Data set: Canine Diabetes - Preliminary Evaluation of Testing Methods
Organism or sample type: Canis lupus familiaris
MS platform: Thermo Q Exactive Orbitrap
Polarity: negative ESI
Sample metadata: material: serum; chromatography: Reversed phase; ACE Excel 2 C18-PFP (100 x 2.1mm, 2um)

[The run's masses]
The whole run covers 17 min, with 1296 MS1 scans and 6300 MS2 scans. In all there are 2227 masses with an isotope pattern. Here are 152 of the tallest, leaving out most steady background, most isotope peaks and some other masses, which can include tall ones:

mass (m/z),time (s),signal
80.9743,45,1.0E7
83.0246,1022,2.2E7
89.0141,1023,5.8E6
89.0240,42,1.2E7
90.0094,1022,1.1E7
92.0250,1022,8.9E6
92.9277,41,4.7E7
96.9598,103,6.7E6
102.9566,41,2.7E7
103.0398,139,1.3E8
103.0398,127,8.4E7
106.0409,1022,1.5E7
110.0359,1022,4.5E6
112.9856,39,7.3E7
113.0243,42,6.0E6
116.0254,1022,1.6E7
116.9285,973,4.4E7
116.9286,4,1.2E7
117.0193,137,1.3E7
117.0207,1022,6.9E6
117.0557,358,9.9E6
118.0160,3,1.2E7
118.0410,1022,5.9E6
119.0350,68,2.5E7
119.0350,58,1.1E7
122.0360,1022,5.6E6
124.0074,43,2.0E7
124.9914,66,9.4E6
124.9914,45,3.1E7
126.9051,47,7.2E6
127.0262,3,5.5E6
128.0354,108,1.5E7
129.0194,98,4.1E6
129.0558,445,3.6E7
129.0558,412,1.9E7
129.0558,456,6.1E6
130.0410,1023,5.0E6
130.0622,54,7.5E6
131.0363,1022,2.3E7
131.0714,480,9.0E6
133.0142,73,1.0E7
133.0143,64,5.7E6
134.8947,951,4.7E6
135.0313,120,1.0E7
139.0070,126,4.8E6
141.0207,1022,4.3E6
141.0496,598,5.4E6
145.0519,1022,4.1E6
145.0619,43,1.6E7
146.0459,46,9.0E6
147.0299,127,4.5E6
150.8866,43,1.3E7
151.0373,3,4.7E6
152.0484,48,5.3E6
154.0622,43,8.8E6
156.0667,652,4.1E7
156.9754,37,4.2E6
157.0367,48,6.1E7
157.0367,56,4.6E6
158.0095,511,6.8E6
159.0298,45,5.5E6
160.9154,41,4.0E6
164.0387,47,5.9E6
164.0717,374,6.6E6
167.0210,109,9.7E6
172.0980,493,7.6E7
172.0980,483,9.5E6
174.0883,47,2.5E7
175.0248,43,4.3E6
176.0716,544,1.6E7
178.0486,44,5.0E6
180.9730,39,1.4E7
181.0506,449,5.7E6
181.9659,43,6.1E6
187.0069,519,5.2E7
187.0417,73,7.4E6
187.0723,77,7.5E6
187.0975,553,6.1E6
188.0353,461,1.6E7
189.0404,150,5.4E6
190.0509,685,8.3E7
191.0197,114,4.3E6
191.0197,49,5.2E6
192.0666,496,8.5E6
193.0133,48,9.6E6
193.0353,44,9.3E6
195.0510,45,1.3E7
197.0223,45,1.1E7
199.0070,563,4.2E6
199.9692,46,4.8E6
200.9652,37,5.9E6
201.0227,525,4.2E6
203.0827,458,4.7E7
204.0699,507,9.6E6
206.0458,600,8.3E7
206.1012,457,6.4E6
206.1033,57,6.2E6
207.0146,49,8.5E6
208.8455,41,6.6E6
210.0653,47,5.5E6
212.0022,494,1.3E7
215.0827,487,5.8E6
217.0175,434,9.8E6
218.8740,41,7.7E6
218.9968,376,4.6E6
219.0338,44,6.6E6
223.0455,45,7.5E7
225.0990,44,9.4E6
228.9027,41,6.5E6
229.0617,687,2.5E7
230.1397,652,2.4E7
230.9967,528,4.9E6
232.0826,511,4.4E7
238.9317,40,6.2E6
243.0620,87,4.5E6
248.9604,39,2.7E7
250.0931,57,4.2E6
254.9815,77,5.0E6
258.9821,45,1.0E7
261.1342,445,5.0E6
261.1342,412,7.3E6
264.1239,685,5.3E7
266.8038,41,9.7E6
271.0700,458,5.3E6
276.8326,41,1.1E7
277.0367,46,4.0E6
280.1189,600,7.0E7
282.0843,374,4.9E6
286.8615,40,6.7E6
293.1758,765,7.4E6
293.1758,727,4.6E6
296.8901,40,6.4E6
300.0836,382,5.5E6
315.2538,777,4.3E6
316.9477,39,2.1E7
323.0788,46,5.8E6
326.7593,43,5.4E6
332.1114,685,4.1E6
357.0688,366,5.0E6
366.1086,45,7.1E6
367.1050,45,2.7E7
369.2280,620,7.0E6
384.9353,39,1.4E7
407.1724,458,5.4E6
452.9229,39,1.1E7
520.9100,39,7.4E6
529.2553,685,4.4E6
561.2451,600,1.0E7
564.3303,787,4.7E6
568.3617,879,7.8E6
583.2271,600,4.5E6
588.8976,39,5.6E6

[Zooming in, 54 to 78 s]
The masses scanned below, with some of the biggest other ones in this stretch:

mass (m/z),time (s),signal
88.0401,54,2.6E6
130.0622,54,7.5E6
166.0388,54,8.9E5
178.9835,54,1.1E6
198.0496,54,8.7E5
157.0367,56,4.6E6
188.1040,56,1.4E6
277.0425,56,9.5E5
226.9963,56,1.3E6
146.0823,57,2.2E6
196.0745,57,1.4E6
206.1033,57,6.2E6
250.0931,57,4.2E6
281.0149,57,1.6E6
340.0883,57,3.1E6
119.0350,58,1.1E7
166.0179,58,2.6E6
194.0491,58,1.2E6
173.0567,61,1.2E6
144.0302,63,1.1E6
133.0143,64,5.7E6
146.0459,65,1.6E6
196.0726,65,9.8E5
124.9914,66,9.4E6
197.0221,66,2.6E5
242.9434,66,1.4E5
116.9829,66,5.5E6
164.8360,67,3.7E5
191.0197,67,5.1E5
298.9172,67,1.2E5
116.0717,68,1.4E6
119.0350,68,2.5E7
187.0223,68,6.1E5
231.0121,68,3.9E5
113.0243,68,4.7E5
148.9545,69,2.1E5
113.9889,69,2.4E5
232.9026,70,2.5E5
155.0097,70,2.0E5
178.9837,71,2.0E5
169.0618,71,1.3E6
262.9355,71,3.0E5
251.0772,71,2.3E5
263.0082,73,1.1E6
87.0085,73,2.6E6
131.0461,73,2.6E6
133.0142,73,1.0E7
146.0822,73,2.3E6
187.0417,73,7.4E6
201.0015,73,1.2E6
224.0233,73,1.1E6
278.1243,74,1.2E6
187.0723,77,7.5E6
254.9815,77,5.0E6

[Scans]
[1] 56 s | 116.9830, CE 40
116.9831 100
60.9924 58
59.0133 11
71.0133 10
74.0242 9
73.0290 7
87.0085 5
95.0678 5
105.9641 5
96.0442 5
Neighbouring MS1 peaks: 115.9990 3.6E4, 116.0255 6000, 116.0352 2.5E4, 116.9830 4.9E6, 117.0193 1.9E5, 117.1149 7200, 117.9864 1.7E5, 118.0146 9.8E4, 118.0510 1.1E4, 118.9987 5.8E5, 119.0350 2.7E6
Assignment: Likely formula C3H2O5 ([M-H]-, ion C3HO5-).
Ranked candidates for C3H2O5 [M-H]-: 0.15 O=C1OC(=O)C(O)O1 (in silico); 0.12 carboxy 2-oxoacetate, O=CC(=O)OC(=O)O; 0.73 something else
Peak assignments: m/z 60.9924 CHO3- (C2O2 lost); m/z 116.9831 precursor

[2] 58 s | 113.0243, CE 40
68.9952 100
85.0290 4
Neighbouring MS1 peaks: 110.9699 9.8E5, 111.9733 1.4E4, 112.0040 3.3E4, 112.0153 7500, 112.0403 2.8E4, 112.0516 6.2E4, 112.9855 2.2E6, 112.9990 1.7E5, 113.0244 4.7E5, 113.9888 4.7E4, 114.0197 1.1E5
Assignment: Likely formula C5H6O3 ([M-H]-, ion C5H5O3-). Some main peaks are unassigned, so the spectrum may be mixed. The spectrum may be mixed.

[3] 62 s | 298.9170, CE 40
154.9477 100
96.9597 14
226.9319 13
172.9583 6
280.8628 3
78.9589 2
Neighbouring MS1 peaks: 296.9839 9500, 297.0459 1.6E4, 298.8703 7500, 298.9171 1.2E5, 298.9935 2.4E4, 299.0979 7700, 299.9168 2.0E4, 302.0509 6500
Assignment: Likely inorganic or metal-containing ion.

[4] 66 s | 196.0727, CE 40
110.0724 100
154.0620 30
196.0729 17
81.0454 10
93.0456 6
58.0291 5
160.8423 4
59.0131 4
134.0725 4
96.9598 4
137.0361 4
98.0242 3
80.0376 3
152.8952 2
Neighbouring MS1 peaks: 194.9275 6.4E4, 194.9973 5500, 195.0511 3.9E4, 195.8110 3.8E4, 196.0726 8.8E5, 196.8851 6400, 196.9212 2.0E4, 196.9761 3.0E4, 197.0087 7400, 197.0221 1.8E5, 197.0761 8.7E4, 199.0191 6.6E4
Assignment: C8H11N3O3, seen as [M-H]-. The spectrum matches N-Acetylhistidine, CC(=O)NC(Cc1cnc[nH]1)C(=O)O (MSI level 2). No standard was run, so an isomer is possible. (Organic acids and derivatives > Carboxylic acids and derivatives).
Peak assignments: m/z 58.0291 C2H4NO-; m/z 59.0131 C2H3O2- acetate or sugar cross-ring ion; m/z 81.0454 C4H5N2- (*Cc1cnc[nH]1); m/z 93.0456 C5H5N2-; m/z 98.0242 C4H4NO2- (C4H6N2O lost); m/z 110.0724 C5H8N3- (C3H2O3 lost); m/z 134.0725 C7H8N3- (CH2O3 lost); m/z 137.0361 C6H5N2O2- (*C(Cc1cnc[nH]1)C(=O)O); m/z 154.0620 C6H8N3O2- (C2H2O lost); m/z 196.0729 precursor

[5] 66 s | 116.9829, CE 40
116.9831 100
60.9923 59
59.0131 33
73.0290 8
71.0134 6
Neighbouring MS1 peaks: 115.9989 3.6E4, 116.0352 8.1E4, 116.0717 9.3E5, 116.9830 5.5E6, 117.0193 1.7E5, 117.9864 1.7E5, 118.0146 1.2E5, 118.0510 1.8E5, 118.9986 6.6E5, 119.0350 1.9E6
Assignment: Likely formula C3H2O5 ([M-H]-, ion C3HO5-).
Ranked candidates for C3H2O5 [M-H]-: 0.15 O=C1OC(=O)C(O)O1 (in silico); 0.12 carboxy 2-oxoacetate, O=CC(=O)OC(=O)O; 0.73 something else
Peak assignments: m/z 60.9923 CHO3- (C2O2 lost); m/z 116.9831 precursor

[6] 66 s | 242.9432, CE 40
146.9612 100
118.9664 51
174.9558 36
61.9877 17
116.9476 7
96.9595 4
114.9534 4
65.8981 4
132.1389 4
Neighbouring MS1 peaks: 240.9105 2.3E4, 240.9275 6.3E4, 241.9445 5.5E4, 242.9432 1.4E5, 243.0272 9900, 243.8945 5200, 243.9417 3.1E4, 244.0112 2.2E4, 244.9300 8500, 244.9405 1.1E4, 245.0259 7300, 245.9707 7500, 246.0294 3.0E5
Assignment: Likely inorganic or metal-containing ion.

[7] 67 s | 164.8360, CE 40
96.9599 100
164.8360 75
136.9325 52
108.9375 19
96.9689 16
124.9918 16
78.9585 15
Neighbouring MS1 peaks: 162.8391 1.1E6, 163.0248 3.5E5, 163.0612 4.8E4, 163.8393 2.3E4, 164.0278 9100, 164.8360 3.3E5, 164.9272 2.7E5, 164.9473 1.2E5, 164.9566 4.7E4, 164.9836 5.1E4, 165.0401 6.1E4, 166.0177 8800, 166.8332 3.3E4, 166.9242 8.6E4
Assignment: Likely inorganic or metal-containing ion. The spectrum may be mixed.

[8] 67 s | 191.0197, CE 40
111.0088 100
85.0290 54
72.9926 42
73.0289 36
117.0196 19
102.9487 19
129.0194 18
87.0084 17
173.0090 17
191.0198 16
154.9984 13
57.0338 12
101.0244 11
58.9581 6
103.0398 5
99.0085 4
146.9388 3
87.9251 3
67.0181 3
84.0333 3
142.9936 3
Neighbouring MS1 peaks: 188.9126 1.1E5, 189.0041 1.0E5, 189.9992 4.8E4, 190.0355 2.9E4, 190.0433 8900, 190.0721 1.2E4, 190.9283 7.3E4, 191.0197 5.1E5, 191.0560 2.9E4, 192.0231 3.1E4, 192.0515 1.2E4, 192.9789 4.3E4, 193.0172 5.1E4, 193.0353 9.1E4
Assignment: Ion formula C6H7O7-; adduct and structure open. Class: Carboxylic acids and derivatives.
Peak assignments: m/z 57.0338 C3H5O-; m/z 72.9926 C2HO3-; m/z 73.0289 C3H5O2-; m/z 85.0290 C4H5O2-; m/z 87.0084 C3H3O3-; m/z 99.0085 C4H3O3- (C2H4O4 lost); m/z 101.0244 C4H5O3- (C2H2O4 lost); m/z 103.0398 C4H7O3- (C2O4 lost); m/z 111.0088 C5H3O3- (CH4O4 lost); m/z 117.0196 C4H5O4- (C2H2O3 lost); m/z 129.0194 C5H5O4- (CH2O3 lost); m/z 173.0090 C6H5O6- (H2O lost); m/z 191.0198 precursor

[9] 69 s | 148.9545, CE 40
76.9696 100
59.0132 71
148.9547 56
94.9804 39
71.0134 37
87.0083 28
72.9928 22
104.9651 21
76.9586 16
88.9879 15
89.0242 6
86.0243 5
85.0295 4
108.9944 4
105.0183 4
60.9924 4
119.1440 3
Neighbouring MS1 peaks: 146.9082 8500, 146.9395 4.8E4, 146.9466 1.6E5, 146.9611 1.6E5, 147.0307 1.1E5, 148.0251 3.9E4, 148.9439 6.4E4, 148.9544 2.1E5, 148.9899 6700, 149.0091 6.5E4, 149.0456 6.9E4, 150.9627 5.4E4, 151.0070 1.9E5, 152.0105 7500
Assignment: Likely inorganic or metal-containing ion.

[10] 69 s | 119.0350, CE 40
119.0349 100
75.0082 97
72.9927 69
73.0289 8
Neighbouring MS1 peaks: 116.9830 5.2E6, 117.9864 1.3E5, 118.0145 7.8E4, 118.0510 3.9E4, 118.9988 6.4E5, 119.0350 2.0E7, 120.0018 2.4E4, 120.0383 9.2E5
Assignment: Ion formula C4H7O4-; adduct and structure open.
Peak assignments: m/z 72.9927 C2HO3- (C2H6O lost); m/z 73.0289 C3H5O2- (CH2O2 lost); m/z 75.0082 C2H3O3- (C2H4O lost); m/z 119.0349 precursor

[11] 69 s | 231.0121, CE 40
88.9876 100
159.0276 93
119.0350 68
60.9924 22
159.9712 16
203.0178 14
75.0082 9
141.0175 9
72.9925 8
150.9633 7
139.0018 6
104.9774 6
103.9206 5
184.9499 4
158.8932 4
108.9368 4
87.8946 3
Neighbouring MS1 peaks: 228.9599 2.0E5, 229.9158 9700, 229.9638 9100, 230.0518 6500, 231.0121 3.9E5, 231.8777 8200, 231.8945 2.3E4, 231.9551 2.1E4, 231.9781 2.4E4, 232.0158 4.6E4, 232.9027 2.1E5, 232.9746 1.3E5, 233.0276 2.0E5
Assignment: Likely formula C4H6O4 ([M+CF3COO]-, ion C6H6F3O6-). Another ion of the same compound would help confirm this.
Peak assignments: m/z 60.9924 CHO3-; m/z 72.9925 C2HO3-; m/z 75.0082 C2H3O3-; m/z 88.9876 C2HO4-; m/z 139.0018 C4H2F3O2- (C2H4O4 lost); m/z 141.0175 C4H4F3O2- (C2H2O4 lost); m/z 159.0276 C4H6F3O3- (C2O3 lost); m/z 203.0178 C5H6F3O5- (CO lost)

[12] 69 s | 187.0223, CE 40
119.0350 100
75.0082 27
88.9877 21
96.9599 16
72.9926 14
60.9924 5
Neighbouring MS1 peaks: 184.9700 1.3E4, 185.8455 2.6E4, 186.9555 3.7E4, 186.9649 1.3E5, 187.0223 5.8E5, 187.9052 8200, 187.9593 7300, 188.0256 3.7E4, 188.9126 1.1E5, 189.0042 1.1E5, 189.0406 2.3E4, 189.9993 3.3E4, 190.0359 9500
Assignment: [M-H+HCOONa]- of C4H8O4; probably 4-Deoxythreonic acid, CC(O)C(O)C(=O)O or a near isomer. Class: Organooxygen compounds. Another ion of the same compound would help confirm this.
Peak assignments: m/z 60.9924 CHO3-; m/z 72.9926 C2HO3-; m/z 75.0082 C2H3O3-; m/z 88.9877 C2HO4- (C3H7NaO2 lost); m/z 119.0350 C4H7O4- (CHNaO2 lost)

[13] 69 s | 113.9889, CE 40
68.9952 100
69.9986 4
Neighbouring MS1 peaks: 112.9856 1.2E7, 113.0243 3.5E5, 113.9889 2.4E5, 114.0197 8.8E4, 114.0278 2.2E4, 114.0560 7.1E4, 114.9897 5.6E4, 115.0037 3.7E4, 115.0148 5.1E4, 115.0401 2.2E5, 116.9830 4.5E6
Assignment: Likely Trifluoroacetic acid, O=C(O)C(F)(F)F (C2HF3O2, [M-H]-). Class: Carboxylic acids and derivatives. What was isolated is the M+1 isotope of that ion.

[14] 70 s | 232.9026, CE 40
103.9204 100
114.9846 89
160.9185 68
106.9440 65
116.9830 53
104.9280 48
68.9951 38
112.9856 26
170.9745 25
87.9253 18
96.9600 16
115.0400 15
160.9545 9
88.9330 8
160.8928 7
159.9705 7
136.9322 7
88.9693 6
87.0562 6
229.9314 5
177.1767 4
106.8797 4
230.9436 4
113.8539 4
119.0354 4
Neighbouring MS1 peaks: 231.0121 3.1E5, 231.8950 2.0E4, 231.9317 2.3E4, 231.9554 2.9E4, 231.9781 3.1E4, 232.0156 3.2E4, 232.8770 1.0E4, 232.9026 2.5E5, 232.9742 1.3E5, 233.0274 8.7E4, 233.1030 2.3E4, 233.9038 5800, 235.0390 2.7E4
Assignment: Likely inorganic or metal-containing ion. The spectrum may be mixed.

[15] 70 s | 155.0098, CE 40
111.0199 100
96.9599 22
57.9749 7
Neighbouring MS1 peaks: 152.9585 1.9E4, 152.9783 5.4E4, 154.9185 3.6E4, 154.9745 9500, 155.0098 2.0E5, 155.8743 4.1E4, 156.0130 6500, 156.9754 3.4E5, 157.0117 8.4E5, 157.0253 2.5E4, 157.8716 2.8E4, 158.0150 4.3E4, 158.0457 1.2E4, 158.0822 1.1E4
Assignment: Likely formula C5H4N2O4 ([M-H]-, ion C5H3N2O4-).
Ranked candidates for C5H4N2O4 [M-H]-: 0.16 Orotic acid, O=C(O)c1cc(O)nc(O)n1; 0.05 2,4-dihydroxypyrimidine-5-carboxylic acid, O=C(O)c1c[nH]c(=O)[nH]c1=O; 0.04 1H-pyrazole-3,5-dicarboxylic acid, O=C(O)c1cc(C(=O)O)[nH]n1; 0.75 something else
Peak assignments: m/z 111.0199 C4H3N2O2- (CO2 lost)

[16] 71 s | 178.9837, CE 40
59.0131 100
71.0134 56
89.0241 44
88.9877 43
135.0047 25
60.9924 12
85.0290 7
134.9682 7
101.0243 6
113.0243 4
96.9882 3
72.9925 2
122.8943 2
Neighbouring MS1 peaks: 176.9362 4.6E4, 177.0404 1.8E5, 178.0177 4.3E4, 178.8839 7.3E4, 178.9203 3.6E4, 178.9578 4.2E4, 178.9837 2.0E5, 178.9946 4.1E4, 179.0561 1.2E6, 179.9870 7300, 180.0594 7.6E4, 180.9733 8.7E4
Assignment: Not annotated. The spectrum may be mixed.

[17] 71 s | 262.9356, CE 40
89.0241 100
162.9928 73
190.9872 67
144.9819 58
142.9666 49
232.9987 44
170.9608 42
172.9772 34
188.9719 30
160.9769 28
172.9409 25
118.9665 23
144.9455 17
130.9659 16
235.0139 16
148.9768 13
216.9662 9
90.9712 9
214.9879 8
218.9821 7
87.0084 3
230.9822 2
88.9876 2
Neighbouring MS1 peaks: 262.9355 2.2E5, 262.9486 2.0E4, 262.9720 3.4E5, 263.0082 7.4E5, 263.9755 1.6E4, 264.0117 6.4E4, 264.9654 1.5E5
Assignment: Likely inorganic or metal-containing ion. The spectrum may be mixed.

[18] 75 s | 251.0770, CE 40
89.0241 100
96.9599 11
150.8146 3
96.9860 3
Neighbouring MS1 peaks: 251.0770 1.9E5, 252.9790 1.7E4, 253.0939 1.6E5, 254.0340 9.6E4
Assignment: Likely formula C9H16O8 ([M-H]-, ion C9H15O8-).
Ranked candidates for C9H16O8 [M-H]-: 0.08 CC(OC(C(O)CO)C(O)C(O)C=O)C(=O)O; 0.04 CC(OC1OC(CO)C(O)C(O)C1O)C(=O)O (in silico); 0.88 something else
Peak assignments: m/z 89.0241 C3H5O3-

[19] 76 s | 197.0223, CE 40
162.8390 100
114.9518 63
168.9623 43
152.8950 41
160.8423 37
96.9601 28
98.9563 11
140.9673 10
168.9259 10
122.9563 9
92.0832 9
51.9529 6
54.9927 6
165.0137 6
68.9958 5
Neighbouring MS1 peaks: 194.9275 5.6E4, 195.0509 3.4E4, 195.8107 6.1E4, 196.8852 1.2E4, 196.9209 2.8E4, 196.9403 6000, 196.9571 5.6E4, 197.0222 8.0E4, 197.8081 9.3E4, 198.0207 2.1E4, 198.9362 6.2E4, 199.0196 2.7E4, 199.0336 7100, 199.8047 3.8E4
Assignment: Likely inorganic or metal-containing ion. The spectrum may be mixed.

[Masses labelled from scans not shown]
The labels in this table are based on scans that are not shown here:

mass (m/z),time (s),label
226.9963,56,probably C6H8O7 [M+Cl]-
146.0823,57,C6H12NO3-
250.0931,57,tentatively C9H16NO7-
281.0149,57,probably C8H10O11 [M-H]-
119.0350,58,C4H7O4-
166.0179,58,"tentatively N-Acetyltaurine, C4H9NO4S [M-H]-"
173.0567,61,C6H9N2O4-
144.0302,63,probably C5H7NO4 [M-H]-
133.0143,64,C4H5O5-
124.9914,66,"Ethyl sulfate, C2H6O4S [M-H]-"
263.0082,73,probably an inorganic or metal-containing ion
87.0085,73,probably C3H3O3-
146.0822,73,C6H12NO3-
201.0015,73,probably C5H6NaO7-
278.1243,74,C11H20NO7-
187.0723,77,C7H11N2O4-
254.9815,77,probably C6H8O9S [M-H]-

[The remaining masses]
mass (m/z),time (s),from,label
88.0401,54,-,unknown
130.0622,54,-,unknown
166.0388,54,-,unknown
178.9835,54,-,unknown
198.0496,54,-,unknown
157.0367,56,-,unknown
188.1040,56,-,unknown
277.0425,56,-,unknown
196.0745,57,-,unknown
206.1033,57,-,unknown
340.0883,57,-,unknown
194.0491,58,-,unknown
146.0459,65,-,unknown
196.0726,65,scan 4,"putatively N-Acetylhistidine, C8H11N3O3 [M-H]-"
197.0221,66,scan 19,probably an inorganic or metal-containing ion
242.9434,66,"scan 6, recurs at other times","probably an inorganic or metal-containing ion (perhaps background, or a peak's tail)"
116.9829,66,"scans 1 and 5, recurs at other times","probably C3H2O5 [M-H]- (perhaps background, or a peak's tail)"
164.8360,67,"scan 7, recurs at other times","probably an inorganic or metal-containing ion (perhaps background, or a peak's tail)"
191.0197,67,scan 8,C6H7O7-
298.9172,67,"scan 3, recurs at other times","probably an inorganic or metal-containing ion (perhaps background, or a peak's tail)"
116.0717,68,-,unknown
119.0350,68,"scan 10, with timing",probably [M-H]- of the molecule that gives 187.0223 (likely 4-Deoxythreonic acid or an isomer)
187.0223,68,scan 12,"likely 4-Deoxythreonic acid or an isomer, C4H8O4 [M-H+HCOONa]-"
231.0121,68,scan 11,probably C4H6O4 [M+CF3COO]-
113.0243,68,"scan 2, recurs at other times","probably C5H6O3 [M-H]- (the spectrum may be mixed) (perhaps background, or a peak's tail)"
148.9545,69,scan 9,probably an inorganic or metal-containing ion
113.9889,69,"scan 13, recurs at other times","perhaps an isotope peak of C2F3O2- (perhaps background, or a peak's tail)"
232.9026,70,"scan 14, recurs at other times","probably an inorganic or metal-containing ion (perhaps background, or a peak's tail)"
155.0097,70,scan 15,probably C5H4N2O4 [M-H]-
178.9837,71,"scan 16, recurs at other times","unknown (perhaps background, or a peak's tail)"
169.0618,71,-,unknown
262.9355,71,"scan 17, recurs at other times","probably an inorganic or metal-containing ion (perhaps background, or a peak's tail)"
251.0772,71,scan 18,probably C9H16O8 [M-H]-
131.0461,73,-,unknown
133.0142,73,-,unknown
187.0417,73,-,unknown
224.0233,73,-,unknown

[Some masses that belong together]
- At 68 s, 2 masses probably come from one molecule, likely 4-Deoxythreonic acid or an isomer (C4H8O4): 187.0223 [M-H+HCOONa]- and 119.0350 [M-H]-.